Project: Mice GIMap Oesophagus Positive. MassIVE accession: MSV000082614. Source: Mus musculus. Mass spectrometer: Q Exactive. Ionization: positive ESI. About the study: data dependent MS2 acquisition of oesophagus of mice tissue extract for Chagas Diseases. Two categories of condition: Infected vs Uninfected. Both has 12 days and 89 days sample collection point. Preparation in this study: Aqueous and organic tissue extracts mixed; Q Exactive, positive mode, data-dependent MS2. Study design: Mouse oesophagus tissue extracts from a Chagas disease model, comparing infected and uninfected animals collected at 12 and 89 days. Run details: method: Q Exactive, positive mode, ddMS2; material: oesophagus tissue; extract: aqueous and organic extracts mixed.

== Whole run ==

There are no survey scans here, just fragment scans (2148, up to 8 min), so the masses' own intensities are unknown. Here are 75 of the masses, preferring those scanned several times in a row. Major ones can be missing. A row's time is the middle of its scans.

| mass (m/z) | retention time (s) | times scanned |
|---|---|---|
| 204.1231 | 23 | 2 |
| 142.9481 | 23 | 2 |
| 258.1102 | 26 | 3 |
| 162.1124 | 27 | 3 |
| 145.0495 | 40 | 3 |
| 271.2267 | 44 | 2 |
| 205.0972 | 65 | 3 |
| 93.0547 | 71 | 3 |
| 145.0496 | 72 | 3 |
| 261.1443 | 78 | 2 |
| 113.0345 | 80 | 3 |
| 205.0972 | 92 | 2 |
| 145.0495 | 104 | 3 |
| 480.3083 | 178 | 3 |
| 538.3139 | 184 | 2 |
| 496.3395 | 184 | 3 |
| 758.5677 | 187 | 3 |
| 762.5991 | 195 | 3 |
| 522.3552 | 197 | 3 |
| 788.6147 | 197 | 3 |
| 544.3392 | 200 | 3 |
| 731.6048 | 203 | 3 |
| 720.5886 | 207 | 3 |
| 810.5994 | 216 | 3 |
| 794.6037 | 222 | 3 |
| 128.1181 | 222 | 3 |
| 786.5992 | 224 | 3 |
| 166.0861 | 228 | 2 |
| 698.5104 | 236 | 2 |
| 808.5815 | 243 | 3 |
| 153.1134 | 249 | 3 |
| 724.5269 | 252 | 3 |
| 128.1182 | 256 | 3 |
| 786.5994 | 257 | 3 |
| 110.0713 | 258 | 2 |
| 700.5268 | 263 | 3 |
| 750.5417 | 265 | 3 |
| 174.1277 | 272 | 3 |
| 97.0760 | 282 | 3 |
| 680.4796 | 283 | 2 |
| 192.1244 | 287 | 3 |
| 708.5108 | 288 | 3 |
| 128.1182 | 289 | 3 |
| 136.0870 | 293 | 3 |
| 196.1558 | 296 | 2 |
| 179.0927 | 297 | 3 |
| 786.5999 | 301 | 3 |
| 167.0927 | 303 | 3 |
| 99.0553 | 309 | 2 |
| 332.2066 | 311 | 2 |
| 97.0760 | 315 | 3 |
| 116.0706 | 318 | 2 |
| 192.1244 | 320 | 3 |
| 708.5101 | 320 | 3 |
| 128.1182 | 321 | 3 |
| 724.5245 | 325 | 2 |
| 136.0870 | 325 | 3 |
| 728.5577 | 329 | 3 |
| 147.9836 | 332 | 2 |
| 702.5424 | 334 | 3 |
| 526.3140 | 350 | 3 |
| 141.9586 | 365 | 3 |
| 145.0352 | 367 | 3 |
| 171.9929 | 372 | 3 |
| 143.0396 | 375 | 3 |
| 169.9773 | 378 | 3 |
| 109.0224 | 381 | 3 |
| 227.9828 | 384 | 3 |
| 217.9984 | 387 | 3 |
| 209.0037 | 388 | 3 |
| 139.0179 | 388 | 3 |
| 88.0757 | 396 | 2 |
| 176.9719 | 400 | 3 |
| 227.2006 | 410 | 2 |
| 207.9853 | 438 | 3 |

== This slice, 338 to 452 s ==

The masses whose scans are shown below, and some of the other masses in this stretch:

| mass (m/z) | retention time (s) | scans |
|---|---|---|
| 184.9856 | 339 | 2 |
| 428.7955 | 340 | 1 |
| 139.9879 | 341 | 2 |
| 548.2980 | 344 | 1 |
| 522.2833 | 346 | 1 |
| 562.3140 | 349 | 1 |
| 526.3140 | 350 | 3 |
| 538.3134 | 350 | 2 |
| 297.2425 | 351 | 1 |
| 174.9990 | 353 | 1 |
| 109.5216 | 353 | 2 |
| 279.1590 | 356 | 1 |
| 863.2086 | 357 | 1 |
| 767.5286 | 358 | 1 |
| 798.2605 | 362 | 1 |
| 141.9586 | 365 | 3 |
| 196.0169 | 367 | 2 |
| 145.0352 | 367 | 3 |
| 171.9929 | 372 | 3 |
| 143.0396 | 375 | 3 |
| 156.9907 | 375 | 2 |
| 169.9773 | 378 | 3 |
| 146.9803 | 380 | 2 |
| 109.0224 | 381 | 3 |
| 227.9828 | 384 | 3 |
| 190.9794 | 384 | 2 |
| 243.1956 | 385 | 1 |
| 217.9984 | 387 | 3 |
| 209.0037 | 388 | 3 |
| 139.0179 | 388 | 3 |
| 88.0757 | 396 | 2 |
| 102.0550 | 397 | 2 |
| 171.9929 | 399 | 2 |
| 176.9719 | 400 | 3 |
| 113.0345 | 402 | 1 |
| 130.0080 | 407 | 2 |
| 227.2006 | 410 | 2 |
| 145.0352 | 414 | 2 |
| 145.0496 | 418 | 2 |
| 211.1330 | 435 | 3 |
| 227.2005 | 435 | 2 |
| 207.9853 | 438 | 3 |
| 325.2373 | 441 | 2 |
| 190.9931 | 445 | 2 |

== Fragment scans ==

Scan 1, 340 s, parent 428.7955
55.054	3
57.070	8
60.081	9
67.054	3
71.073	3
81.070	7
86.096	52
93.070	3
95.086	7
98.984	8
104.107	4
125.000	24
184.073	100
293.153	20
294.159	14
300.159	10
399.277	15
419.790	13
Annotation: Small ions: 95.086 C7H11+, 86.096 C5H12N+, 81.070 C6H9+, 60.081 C3H10N+, 57.070 C4H9+. Formula: undetermined. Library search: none.

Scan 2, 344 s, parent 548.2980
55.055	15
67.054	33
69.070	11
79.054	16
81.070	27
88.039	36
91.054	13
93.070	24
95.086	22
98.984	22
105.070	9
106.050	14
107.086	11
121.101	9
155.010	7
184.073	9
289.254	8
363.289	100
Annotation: Peaks explained: 363.289 C23H39O3+, 98.984 H4O4P+, 93.070 C7H9+, 88.039 C3H6NO2+, 81.070 C6H9+, 67.054 C5H7+. A weak lead: LPS 20:3, C26H46NO9P, [M+H]+. (p = 0.56)

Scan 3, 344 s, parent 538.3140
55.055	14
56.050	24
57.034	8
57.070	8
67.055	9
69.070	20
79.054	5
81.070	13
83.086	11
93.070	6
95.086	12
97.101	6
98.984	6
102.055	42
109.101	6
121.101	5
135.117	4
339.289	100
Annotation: Ion C25H49NO9P+, likely [M+H]+ of C25H48NO9P; structure open. (p = 0.99). Class: Glycerophospholipids.
Possible structures for C25H48NO9P [M+H]+ (probability): CCCCCCCCC=CCCCCCCCC(=O)OCC(O)COP(=O)(O)OC(C)C(N)C(=O)O: 20% | other: 80%

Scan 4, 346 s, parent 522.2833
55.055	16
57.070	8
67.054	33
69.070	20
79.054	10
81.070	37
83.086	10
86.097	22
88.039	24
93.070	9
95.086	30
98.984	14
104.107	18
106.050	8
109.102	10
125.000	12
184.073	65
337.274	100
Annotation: Likely the lipid LPS 18:2 (C24H44NO9P, [M+H]+). (p = 0.83)

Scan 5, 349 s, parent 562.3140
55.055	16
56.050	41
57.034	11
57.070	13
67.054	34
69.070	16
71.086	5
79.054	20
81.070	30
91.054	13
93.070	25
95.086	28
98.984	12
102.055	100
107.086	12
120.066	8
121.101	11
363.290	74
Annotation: A weak lead: LPS 19:0, C25H50NO9P, [M+Na]+. Another ion of the same compound would help confirm this. (p = 0.57)

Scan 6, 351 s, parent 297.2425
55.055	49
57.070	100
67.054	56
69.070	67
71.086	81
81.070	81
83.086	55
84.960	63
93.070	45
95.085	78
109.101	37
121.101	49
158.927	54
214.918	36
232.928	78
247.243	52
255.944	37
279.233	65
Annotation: Neutral losses: H2O to 279.233. Composition C18H33O3+; not identified further. A better scan would help confirm this. (p = 0.98)

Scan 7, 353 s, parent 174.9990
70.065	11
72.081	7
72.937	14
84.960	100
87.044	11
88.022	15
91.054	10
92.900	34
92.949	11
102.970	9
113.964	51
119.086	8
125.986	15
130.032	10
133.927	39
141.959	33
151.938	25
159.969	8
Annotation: Likely inorganic or metal-containing ion. (p = 0.80)

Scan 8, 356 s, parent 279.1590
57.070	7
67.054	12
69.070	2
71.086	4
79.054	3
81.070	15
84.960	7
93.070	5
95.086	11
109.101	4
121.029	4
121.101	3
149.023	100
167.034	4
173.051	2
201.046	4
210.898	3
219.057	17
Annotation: Ion C16H23O4+, likely [M+H]+ of C16H22O4; structure open. (p = 0.95) Class: Benzene and substituted derivatives.

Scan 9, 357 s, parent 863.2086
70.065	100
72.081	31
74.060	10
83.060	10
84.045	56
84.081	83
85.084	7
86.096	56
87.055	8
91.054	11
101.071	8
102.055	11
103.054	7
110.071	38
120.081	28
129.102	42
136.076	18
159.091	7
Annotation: Small ions: 129.102 C6H13N2O+, 86.096 C5H12N+, 84.081 C5H10N+, 84.045 C4H6NO+, 70.065 C4H8N+. Formula: undetermined. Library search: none.

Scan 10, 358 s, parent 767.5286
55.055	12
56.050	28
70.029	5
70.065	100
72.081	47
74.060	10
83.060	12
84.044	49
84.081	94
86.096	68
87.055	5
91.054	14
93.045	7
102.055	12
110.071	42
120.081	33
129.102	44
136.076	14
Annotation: Small ions: 86.096 C5H12N+, 84.081 C5H10N+, 84.044 C4H6NO+, 72.081 C4H10N+, 70.065 C4H8N+. Formula: undetermined. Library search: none.

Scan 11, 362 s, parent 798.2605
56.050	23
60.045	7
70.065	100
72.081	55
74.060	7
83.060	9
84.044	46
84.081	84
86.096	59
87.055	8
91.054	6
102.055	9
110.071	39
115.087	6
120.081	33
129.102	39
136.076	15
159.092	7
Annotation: Small ions: 86.096 C5H12N+, 84.081 C5H10N+, 84.044 C4H6NO+, 72.081 C4H10N+, 70.065 C4H8N+. Formula: undetermined. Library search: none.

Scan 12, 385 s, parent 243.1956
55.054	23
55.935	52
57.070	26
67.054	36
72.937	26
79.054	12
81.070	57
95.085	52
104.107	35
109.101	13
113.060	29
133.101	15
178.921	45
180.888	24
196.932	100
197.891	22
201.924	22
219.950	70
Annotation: Tentative composition C14H27O3+. Some main peaks are unassigned, so the spectrum may be mixed.

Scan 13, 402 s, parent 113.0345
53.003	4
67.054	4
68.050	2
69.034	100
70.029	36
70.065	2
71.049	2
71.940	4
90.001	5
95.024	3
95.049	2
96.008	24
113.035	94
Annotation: Neutral losses: NH3 to 96.008, HNCO to 70.029. Composition C4H5N2O2+; not identified further.

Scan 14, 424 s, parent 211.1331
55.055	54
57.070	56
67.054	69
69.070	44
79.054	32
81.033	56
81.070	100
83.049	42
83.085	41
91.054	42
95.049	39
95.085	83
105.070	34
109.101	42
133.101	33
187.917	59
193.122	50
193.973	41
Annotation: Assigned ions: 95.085 C7H11+, 81.070 C6H9+. Precursor ion composition C12H19O3+; no structure assigned.

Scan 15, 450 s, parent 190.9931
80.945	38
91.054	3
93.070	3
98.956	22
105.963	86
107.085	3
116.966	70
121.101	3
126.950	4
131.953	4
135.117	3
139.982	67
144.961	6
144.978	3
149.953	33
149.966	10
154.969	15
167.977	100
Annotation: Likely inorganic or metal-containing ion. (p = 0.80)

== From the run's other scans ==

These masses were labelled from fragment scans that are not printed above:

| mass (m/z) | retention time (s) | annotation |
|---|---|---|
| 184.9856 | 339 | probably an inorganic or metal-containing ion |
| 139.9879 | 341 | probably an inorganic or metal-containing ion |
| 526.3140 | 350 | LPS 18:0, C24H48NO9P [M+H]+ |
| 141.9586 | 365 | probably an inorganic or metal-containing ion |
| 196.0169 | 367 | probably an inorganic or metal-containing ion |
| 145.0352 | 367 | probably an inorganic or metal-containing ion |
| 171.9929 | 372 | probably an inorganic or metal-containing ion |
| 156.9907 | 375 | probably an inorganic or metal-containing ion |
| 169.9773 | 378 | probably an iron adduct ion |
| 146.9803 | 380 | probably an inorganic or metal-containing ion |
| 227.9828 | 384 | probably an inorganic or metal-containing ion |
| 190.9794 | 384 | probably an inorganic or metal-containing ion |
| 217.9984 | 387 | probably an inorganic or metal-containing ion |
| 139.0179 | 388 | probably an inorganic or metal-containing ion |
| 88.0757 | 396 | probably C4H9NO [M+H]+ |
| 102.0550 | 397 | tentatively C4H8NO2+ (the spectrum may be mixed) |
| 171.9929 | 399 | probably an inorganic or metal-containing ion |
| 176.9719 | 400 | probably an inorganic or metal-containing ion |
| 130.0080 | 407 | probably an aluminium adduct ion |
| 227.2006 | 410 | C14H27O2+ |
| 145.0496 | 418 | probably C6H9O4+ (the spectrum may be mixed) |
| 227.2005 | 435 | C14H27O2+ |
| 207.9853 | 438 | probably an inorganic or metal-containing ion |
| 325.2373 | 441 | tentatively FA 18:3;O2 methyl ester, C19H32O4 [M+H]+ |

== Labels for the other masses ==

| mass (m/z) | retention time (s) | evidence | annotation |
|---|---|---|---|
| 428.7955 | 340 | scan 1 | no label |
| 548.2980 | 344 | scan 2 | tentatively LPS 20:3, C26H46NO9P [M+H]+ |
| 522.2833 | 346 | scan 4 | likely LPS 18:2, C24H44NO9P [M+H]+ |
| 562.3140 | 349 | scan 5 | tentatively LPS 19:0, C25H50NO9P [M+Na]+ |
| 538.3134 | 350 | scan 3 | probably C25H48NO9P [M+H]+ |
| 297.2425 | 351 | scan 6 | probably C18H33O3+ |
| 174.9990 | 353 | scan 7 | probably an inorganic or metal-containing ion |
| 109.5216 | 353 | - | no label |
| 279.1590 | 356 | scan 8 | probably C16H22O4 [M+H]+ |
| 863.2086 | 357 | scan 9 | no label |
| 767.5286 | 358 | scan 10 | no label |
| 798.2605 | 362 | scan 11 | no label |
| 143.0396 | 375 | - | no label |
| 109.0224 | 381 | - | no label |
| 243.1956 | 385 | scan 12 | tentatively C14H27O3+ (the spectrum may be mixed) |
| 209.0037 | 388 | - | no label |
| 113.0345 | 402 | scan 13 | probably C4H5N2O2+ |
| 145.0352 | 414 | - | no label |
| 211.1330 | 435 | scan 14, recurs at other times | C12H19O3+ (perhaps background, or a peak's tail) |
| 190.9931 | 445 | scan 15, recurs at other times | probably an inorganic or metal-containing ion (perhaps background, or a peak's tail) |